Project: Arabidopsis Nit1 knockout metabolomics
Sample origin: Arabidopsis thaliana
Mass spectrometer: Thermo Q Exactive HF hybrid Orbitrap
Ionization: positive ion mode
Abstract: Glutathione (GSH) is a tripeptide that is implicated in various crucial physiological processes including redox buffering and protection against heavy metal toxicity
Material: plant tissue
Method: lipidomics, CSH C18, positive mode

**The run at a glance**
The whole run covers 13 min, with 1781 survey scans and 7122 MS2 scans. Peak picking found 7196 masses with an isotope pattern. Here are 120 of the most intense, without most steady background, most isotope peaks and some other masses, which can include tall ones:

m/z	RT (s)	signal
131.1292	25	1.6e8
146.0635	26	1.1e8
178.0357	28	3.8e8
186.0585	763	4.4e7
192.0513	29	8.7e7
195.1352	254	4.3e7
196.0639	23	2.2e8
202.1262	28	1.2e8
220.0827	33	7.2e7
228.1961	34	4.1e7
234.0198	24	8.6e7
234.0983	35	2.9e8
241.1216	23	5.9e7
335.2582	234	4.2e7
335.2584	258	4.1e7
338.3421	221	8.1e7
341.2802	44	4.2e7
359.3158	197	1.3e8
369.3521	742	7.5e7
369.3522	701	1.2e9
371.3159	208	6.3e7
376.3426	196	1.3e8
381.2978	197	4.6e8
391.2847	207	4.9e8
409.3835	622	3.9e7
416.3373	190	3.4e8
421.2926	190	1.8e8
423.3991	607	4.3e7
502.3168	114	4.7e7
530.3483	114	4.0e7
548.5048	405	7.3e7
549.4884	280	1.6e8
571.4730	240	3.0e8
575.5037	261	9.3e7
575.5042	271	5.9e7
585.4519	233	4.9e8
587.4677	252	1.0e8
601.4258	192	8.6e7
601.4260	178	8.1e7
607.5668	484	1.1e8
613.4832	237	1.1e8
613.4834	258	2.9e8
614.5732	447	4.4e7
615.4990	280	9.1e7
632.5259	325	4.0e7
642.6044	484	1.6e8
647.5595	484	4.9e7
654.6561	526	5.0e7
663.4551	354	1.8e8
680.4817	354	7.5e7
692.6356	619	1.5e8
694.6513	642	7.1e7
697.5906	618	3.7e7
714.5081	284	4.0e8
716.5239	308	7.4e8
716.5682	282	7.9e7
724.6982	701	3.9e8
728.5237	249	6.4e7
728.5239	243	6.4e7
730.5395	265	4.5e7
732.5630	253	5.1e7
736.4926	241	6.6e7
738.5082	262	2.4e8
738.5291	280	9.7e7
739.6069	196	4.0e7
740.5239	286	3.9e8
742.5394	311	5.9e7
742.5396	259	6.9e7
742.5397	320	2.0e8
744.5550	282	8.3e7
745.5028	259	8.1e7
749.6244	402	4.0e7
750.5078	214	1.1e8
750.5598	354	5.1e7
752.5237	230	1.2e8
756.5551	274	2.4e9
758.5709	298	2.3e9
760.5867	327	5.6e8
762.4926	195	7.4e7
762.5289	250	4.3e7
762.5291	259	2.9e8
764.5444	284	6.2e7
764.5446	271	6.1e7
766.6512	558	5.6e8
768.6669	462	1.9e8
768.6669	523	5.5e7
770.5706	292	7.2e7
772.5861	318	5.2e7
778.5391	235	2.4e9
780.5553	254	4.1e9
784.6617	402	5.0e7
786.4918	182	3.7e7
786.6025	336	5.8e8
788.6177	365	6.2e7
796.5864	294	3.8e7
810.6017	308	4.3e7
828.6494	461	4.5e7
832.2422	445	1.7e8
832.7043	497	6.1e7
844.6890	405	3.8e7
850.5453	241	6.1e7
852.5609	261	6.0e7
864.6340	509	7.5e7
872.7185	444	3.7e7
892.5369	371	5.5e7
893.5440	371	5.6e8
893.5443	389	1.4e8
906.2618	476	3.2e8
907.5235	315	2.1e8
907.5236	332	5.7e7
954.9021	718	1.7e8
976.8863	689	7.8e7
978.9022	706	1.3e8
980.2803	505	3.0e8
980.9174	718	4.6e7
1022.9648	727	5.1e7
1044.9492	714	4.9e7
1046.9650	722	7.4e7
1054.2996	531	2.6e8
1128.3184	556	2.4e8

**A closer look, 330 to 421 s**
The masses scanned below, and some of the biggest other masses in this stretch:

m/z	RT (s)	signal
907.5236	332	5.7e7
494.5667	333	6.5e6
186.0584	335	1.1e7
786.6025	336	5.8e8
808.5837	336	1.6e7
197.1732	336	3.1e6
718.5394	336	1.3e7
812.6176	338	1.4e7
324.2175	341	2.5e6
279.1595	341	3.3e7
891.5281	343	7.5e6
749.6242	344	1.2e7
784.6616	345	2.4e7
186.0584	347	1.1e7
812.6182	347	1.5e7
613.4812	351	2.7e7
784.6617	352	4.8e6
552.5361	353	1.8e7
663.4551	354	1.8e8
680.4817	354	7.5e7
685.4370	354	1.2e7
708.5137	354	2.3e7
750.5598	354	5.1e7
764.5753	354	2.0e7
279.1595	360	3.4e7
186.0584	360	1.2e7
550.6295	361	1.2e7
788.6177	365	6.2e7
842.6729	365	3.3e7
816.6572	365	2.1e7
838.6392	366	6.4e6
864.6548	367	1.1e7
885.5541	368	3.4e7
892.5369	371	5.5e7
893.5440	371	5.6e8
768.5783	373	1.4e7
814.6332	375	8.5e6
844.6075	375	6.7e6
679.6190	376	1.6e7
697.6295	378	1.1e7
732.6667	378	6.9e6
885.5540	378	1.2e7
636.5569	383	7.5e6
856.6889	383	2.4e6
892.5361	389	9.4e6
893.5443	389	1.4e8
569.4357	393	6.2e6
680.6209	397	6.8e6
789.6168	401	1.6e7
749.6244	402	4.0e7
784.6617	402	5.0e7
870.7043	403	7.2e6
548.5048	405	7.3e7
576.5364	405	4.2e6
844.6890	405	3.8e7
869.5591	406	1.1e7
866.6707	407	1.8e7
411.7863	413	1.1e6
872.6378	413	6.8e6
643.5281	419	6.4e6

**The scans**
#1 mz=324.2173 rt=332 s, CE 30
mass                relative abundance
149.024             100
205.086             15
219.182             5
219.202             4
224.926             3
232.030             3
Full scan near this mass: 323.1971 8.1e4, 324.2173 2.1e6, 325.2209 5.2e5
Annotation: Tentative composition C18H30NO4+. (p = 0.73). Class: Benzene and substituted derivatives.
Peak formulas, by exact mass:
149.024 C8H5O3+

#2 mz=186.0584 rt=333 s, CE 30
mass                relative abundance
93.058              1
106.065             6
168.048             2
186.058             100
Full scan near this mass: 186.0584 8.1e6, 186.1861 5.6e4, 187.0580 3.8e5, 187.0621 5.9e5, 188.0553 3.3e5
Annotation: Tentative composition C8H12NO2S+. This spectrum alone may not be enough to confirm it. (p = 0.82).
Peak formulas, by exact mass:
93.058 C6H7N+•
106.065 C7H8N+ (loss of CH4O2S)
168.048 C8H10NOS+ (loss of H2O)
186.058 precursor

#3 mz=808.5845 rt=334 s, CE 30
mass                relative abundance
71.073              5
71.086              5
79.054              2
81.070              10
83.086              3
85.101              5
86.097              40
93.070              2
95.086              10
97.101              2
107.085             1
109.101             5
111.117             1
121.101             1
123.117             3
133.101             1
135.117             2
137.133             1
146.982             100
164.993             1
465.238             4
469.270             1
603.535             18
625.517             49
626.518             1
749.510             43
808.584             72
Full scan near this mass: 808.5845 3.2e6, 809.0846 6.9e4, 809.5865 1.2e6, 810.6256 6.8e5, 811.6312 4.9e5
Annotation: Likely formula C44H84NO8P ([M+Na]+, ion C44H84NNaO8P+). (p = 0.72). Class: Glycerophospholipids.
Peak formulas, by exact mass:
71.086 C5H11+
81.070 C6H9+
85.101 C6H13+
86.097 C5H12N+
95.086 C7H11+
109.101 C8H13+
146.982 C2H5NaO4P+
603.535 C39H71O4+
749.510 C41H75NaO8P+ (loss of C3H9N)
808.584 precursor

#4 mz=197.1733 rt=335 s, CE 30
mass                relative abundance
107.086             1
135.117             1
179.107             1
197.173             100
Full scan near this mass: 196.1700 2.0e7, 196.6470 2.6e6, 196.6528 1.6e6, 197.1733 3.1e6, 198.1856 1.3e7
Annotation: The ion is C12H22NO+. What was isolated is the M+1 isotope of that ion. (p = 0.97)

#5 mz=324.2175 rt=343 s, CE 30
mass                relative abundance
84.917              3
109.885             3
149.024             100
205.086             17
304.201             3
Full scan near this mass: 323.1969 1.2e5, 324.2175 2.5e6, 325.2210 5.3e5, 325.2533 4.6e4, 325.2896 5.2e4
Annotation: [M+NH4]+ of C18H26O4; a weak lead is Dipentyl phthalate, CCCCCOC(=O)c1ccccc1C(=O)OCCCCC or something close to it. (p = 0.52). Class: Benzene and substituted derivatives.
Structure candidates for C18H26O4 [M+NH4]+, most likely first:
Dipentyl phthalate, CCCCCOC(=O)c1ccccc1C(=O)OCCCCC (10%)
something else (90%)
Peak formulas, by exact mass:
149.024 C8H5O3+

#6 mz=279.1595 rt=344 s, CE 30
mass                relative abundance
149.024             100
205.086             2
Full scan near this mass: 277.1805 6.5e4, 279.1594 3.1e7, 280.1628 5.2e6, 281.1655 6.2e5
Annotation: [M+H]+ of C16H22O4; a weak lead is Dibutyl phthalate, CCCCOC(=O)c1ccccc1C(=O)OCCCC or something close to it. (p = 0.63). Class: Benzene and substituted derivatives.
Structure candidates for C16H22O4 [M+H]+, most likely first:
Dibutyl phthalate, CCCCOC(=O)c1ccccc1C(=O)OCCCC (48%)
Diisobutyl phthalate, CC(C)COC(=O)c1ccccc1C(=O)OCC(C)C (7%)
Octyl hydrogen phthalate, CCCCCCCCOC(=O)c1ccccc1C(=O)O (6%)
something else (39%)
Peak formulas, by exact mass:
149.024 C8H5O3+

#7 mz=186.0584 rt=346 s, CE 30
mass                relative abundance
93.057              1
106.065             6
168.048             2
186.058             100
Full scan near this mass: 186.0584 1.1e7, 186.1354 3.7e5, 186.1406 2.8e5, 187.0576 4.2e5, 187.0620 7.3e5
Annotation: Tentative composition C8H12NO2S+. This spectrum alone may not be enough to confirm it. (p = 0.79).
Peak formulas, by exact mass:
93.057 C6H7N+•
106.065 C7H8N+ (loss of CH4O2S)
168.048 C8H10NOS+ (loss of H2O)
186.058 precursor

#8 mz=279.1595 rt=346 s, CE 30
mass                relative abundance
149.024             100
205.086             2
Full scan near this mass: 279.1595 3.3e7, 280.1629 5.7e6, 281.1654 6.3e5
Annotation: [M+H]+ of C16H22O4; a weak lead is Dibutyl phthalate, CCCCOC(=O)c1ccccc1C(=O)OCCCC or something close to it. (p = 0.63). Class: Benzene and substituted derivatives.
Structure candidates for C16H22O4 [M+H]+, most likely first:
Dibutyl phthalate, CCCCOC(=O)c1ccccc1C(=O)OCCCC (48%)
Diisobutyl phthalate, CC(C)COC(=O)c1ccccc1C(=O)OCC(C)C (7%)
Octyl hydrogen phthalate, CCCCCCCCOC(=O)c1ccccc1C(=O)O (6%)
something else (39%)
Peak formulas, by exact mass:
149.024 C8H5O3+

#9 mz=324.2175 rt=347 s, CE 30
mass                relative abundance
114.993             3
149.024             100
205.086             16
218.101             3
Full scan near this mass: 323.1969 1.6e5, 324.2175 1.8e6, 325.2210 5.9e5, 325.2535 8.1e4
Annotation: [M+NH4]+ of C18H26O4; probably Dipentyl phthalate, CCCCCOC(=O)c1ccccc1C(=O)OCCCCC or a near isomer. (p = 0.82). Class: Benzene and substituted derivatives.
Peak formulas, by exact mass:
149.024 C8H5O3+

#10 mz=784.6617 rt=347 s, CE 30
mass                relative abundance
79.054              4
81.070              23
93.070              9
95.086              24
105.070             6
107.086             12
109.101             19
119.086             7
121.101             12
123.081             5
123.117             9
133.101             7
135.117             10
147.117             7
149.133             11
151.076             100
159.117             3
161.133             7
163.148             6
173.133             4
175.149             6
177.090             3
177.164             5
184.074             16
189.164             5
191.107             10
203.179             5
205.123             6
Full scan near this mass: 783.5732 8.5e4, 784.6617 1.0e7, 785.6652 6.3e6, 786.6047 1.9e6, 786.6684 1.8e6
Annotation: Tentative composition C53H86NO3+. (p = 0.58).
Peak formulas, by exact mass:
81.070 C6H9+
93.070 C7H9+
95.086 C7H11+
105.070 C8H9+
107.086 C8H11+
109.101 C8H13+
119.086 C9H11+
123.081 C8H11O+
123.117 C9H15+
133.101 C10H13+
135.117 C10H15+
147.117 C11H15+
149.133 C11H17+
151.076 C9H11O2+
161.133 C12H17+
163.148 C12H19+
175.149 C13H19+
177.164 C13H21+
189.164 C14H21+
191.107 C12H15O2+
203.179 C15H23+
205.123 C13H17O2+

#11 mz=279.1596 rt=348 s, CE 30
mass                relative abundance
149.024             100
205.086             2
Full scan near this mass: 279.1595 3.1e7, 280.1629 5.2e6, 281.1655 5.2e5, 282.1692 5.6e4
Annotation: [M+H]+ of C16H22O4; a weak lead is Dibutyl phthalate, CCCCOC(=O)c1ccccc1C(=O)OCCCC or something close to it. (p = 0.63). Class: Benzene and substituted derivatives.
Structure candidates for C16H22O4 [M+H]+, most likely first:
Dibutyl phthalate, CCCCOC(=O)c1ccccc1C(=O)OCCCC (48%)
Diisobutyl phthalate, CC(C)COC(=O)c1ccccc1C(=O)OCC(C)C (7%)
Octyl hydrogen phthalate, CCCCCCCCOC(=O)c1ccccc1C(=O)O (5%)
something else (40%)
Peak formulas, by exact mass:
149.024 C8H5O3+

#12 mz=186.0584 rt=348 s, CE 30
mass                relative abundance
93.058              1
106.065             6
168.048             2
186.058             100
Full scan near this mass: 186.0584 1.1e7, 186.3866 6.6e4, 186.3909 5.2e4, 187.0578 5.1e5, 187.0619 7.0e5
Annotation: Tentative composition C8H12NO2S+. This spectrum alone may not be enough to confirm it. (p = 0.84).
Peak formulas, by exact mass:
93.058 C6H7N+•
106.065 C7H8N+ (loss of CH4O2S)
168.048 C8H10NOS+ (loss of H2O)
186.058 precursor

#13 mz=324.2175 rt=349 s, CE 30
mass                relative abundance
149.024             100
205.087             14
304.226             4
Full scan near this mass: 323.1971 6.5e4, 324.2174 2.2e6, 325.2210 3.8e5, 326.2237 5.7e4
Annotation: Likely formula C18H26O4 ([M+NH4]+, ion C18H30NO4+). (p = 0.96). Class: Benzene and substituted derivatives.
Structure candidates for C18H26O4 [M+NH4]+, most likely first:
1-O-butyl 2-O-hexyl benzene-1,2-dicarboxylate, CCCCCCOC(=O)c1ccccc1C(=O)OCCCC (13%)
something else (87%)
Peak formulas, by exact mass:
149.024 C8H5O3+

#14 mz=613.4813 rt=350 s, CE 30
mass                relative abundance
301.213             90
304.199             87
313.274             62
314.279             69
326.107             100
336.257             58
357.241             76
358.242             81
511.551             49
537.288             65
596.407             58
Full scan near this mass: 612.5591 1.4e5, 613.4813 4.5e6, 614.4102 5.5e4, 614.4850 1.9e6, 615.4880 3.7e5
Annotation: Tentative composition C37H66NaO5+. A better scan would help confirm this.

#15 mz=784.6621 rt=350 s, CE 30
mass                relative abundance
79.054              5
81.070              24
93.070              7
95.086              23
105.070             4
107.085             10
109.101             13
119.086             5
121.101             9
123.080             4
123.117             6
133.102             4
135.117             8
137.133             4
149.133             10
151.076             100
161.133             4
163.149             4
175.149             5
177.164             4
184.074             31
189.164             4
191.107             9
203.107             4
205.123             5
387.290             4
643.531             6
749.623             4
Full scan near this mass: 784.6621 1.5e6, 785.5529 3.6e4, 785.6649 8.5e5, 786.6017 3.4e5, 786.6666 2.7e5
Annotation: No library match. No formula scored well. By mass alone: 151.076 C9H11O2+, 149.133 C11H17+, 135.117 C10H15+, 123.117 C9H15+, 119.086 C9H11+, 109.101 C8H13+, 107.085 C8H11+, 95.086 C7H11+, 93.070 C7H9+, 81.070 C6H9+.

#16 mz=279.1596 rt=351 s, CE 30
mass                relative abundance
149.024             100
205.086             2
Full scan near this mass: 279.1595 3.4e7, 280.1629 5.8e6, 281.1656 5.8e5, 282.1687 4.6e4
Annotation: [M+H]+ of C16H22O4; a weak lead is Dibutyl phthalate, CCCCOC(=O)c1ccccc1C(=O)OCCCC or something close to it. (p = 0.61). Class: Benzene and substituted derivatives.
Structure candidates for C16H22O4 [M+H]+, most likely first:
Dibutyl phthalate, CCCCOC(=O)c1ccccc1C(=O)OCCCC (47%)
Diisobutyl phthalate, CC(C)COC(=O)c1ccccc1C(=O)OCC(C)C (5%)
Octyl hydrogen phthalate, CCCCCCCCOC(=O)c1ccccc1C(=O)O (4%)
something else (44%)
Peak formulas, by exact mass:
149.024 C8H5O3+

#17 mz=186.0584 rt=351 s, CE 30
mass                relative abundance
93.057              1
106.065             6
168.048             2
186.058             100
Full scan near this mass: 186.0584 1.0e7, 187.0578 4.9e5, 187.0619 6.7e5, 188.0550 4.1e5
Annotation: Tentative composition C8H12NO2S+. This spectrum alone may not be enough to confirm it. (p = 0.82).
Peak formulas, by exact mass:
93.057 C6H7N+•
106.065 C7H8N+ (loss of CH4O2S)
168.048 C8H10NOS+ (loss of H2O)
186.058 precursor

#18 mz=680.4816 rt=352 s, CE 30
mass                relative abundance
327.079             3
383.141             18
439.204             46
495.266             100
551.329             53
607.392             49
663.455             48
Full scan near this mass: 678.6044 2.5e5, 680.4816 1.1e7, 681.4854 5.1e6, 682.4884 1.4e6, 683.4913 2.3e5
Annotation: Likely Tris(2,4-di-tert-butylphenyl)phosphate, CC(C)(C)c1ccc(OP(=O)(Oc2ccc(C(C)(C)C)cc2C(C)(C)C)Oc2ccc(C(C)(C)C)cc2C(C)(C)C)c(C(C)(C)C)c1 (C42H63O4P, [M+NH4]+). (p = 0.71). Class: Organic phosphoric acids and derivatives.
Structure candidates for C42H63O4P [M+NH4]+, most likely first:
Tris(2,4-di-tert-butylphenyl)phosphate, CC(C)(C)c1ccc(OP(=O)(Oc2ccc(C(C)(C)C)cc2C(C)(C)C)Oc2ccc(C(C)(C)C)cc2C(C)(C)C)c(C(C)(C)C)c1 (71%)
tris(3,5-ditert-butylphenyl) phosphate, CC(C)(C)c1cc(OP(=O)(Oc2cc(C(C)(C)C)cc(C(C)(C)C)c2)Oc2cc(C(C)(C)C)cc(C(C)(C)C)c2)cc(C(C)(C)C)c1 (4%)
something else (25%)
Peak formulas, by exact mass:
383.141 C22H24O4P+
439.204 C26H32O4P+
495.266 C30H40O4P+
551.329 C34H48O4P+
607.392 C38H56O4P+ (loss of C4H11N)
663.455 C42H64O4P+ (loss of NH3)

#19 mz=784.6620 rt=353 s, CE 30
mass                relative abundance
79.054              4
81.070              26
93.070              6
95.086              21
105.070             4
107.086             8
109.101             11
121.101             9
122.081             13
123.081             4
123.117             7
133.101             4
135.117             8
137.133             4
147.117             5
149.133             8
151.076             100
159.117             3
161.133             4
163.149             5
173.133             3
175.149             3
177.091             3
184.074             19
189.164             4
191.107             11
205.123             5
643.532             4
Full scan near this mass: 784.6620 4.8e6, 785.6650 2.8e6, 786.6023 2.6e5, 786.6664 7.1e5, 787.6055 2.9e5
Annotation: Tentative composition C53H86NO3+. (p = 0.58).
Peak formulas, by exact mass:
81.070 C6H9+
93.070 C7H9+
95.086 C7H11+
107.086 C8H11+
109.101 C8H13+
123.081 C8H11O+
123.117 C9H15+
133.101 C10H13+
135.117 C10H15+
147.117 C11H15+
149.133 C11H17+
151.076 C9H11O2+
161.133 C12H17+
163.149 C12H19+
191.107 C12H15O2+
205.123 C13H17O2+

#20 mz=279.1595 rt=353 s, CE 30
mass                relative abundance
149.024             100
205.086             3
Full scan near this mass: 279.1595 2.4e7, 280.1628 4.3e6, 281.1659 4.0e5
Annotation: [M+H]+ of C16H22O4; a weak lead is Dibutyl phthalate, CCCCOC(=O)c1ccccc1C(=O)OCCCC or something close to it. (p = 0.62). Class: Benzene and substituted derivatives.
Structure candidates for C16H22O4 [M+H]+, most likely first:
Dibutyl phthalate, CCCCOC(=O)c1ccccc1C(=O)OCCCC (48%)
Diisobutyl phthalate, CC(C)COC(=O)c1ccccc1C(=O)OCC(C)C (7%)
Octyl hydrogen phthalate, CCCCCCCCOC(=O)c1ccccc1C(=O)O (5%)
Butyl isobutyl phthalate, CCCCOC(=O)c1ccccc1C(=O)OCC(C)C (3%)
something else (37%)
Peak formulas, by exact mass:
149.024 C8H5O3+

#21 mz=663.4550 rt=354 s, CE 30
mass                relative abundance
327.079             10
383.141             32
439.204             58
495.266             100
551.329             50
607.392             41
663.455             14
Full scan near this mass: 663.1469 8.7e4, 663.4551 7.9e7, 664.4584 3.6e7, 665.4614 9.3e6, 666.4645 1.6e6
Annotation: Comes out with scan 18, and the two masses fit one molecule, C42H63O4P, as [M+NH4]+ there and [M+H]+ here. Level 2: Tris(2,4-di-tert-butylphenyl)phosphate | C42H63O4P | [M+H]+ | CC(C)(C)c1ccc(OP(=O)(Oc2ccc(C(C)(C)C)cc2C(C)(C)C)Oc2ccc(C(C)(C)C)cc2C(C)(C)C)c(C(C)(C)C)c1. Class: Organic acids and derivatives > Organic phosphoric acids and derivatives.
Peak formulas, by exact mass:
383.141 C22H24O4P+
439.204 C26H32O4P+
495.266 C30H40O4P+
551.329 C34H48O4P+
607.392 C38H56O4P+ (loss of C4H8)
663.455 precursor

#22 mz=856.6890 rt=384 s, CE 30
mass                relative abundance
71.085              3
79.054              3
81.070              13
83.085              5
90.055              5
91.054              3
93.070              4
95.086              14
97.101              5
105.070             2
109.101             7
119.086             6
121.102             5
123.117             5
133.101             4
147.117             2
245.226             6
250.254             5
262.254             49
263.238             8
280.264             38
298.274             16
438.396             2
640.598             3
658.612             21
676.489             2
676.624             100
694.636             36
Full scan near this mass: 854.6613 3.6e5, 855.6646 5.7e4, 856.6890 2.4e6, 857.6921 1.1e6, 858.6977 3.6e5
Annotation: Likely formula C49H93NO10 ([M+H]+, ion C49H94NO10+). (p = 0.93). Class: Sphingolipids.
Peak formulas, by exact mass:
81.070 C6H9+
83.085 C6H11+
90.055 C3H8NO2+
93.070 C7H9+
95.086 C7H11+
97.101 C7H13+
109.101 C8H13+
119.086 C9H11+
123.117 C9H15+
133.101 C10H13+
245.226 C18H29+
250.254 C17H32N+
262.254 C18H32N+
263.238 C18H31O+
280.264 C18H34NO+
298.274 C18H36NO2+
676.624 C43H82NO4+
694.636 C43H84NO5+

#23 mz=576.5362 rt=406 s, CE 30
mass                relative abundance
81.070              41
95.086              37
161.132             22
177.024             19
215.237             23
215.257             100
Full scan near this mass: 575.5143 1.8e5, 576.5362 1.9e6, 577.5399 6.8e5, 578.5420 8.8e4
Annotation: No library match. No formula scored well. By mass alone: 161.132 C12H17+, 95.086 C7H11+, 81.070 C6H9+.

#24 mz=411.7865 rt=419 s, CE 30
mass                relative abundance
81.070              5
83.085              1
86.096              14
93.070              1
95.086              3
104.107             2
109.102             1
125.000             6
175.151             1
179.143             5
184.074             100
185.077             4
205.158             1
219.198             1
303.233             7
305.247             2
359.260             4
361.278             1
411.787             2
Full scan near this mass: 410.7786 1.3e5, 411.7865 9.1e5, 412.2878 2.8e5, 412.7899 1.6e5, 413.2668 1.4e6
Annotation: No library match. No formula scored well. By mass alone: 86.096 C5H12N+, 81.070 C6H9+.

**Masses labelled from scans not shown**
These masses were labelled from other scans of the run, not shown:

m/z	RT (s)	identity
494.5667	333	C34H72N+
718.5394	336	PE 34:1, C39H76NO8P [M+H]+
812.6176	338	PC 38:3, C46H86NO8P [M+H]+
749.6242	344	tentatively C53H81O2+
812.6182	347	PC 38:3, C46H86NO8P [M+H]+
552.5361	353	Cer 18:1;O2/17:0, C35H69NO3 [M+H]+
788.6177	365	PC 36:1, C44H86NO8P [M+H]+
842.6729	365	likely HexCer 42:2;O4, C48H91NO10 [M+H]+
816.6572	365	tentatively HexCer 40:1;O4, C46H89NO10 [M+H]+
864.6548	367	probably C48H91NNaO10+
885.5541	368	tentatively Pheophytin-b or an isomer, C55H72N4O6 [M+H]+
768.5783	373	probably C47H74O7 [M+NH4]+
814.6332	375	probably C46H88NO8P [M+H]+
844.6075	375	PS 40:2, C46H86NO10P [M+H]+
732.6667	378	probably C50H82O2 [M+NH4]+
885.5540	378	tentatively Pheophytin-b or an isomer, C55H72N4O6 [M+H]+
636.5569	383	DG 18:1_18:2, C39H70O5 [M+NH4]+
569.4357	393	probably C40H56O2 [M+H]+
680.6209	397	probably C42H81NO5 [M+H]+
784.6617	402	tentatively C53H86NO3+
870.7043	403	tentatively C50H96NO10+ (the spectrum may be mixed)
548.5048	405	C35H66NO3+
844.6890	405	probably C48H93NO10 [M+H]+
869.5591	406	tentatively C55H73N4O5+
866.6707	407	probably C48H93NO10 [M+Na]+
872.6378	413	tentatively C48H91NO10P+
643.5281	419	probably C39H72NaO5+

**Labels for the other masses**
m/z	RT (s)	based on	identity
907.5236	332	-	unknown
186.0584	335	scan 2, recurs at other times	tentatively C8H12NO2S+ (perhaps background, or a peak's tail)
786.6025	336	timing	probably [M+H]+ of the molecule that gives 808.5837 (C44H84NO8P)
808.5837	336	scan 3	probably C44H84NO8P [M+Na]+
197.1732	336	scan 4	perhaps an isotope peak of C12H22NO+
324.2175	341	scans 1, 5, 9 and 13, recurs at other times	likely Dipentyl phthalate or an isomer, C18H26O4 [M+NH4]+, usually a lab contaminant (perhaps background, or a peak's tail)
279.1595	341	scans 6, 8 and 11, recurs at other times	tentatively Dibutyl phthalate or an isomer, C16H22O4 [M+H]+, usually a lab contaminant (perhaps background, or a peak's tail)
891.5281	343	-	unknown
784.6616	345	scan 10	tentatively C53H86NO3+
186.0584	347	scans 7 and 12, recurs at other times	tentatively C8H12NO2S+ (perhaps background, or a peak's tail)
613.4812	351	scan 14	tentatively C37H66NaO5+
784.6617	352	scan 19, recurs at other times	tentatively C53H86NO3+ (perhaps background, or a peak's tail)
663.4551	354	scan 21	putatively Tris(2,4-di-tert-butylphenyl)phosphate, C42H63O4P [M+H]+, usually a lab contaminant
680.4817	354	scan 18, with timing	probably [M+NH4]+ of the molecule that gives 663.4551 (putatively Tris(2,4-di-tert-butylphenyl)phosphate), usually a lab contaminant
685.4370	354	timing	probably [M+Na]+ of the molecule that gives 663.4551 (putatively Tris(2,4-di-tert-butylphenyl)phosphate), usually a lab contaminant
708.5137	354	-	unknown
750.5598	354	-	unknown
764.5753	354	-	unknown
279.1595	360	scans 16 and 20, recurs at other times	tentatively Dibutyl phthalate or an isomer, C16H22O4 [M+H]+, usually a lab contaminant (perhaps background, or a peak's tail)
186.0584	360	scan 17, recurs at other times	tentatively C8H12NO2S+ (perhaps background, or a peak's tail)
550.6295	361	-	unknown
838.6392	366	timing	probably [M+Na]+ of the molecule that gives 816.6572 (tentatively HexCer 40:1;O4)
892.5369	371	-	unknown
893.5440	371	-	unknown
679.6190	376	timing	probably [M+H-2H2O]+ of the molecule that gives 732.6667 (C50H82O2)
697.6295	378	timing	probably [M+H-H2O]+ of the molecule that gives 732.6667 (C50H82O2)
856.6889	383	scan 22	probably C49H93NO10 [M+H]+
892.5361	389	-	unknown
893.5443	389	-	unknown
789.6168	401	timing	probably [M+Na]+ of the molecule that gives 784.6617 (tentatively C53H82O3)
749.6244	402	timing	probably [M+H-H2O]+ of the molecule that gives 784.6617 (tentatively C53H82O3)
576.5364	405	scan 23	unknown
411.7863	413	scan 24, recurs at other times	unknown (perhaps background, or a peak's tail)

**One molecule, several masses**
- At 336 s, 2 masses probably come from one molecule, C44H84NO8P: 808.5837 [M+Na]+ and 786.6025 [M+H]+.
- At 354 s, 3 masses probably come from one molecule, putatively Tris(2,4-di-tert-butylphenyl)phosphate (C42H63O4P), usually a lab contaminant: 663.4551 [M+H]+, 685.4370 [M+Na]+ and 680.4817 [M+NH4]+.
- At 365 s, 2 masses probably come from one molecule, tentatively HexCer 40:1;O4 (C46H89NO10): 816.6572 [M+H]+ and 838.6392 [M+Na]+.
- At 378 s, 3 masses probably come from one molecule, C50H82O2: 732.6667 [M+NH4]+, 697.6295 [M+H-H2O]+ and 679.6190 [M+H-2H2O]+.
- At 402 s, 3 masses probably come from one molecule, C53H82O3: 784.6617 [M+NH4]+, 789.6168 [M+Na]+ and 749.6244 [M+H-H2O]+.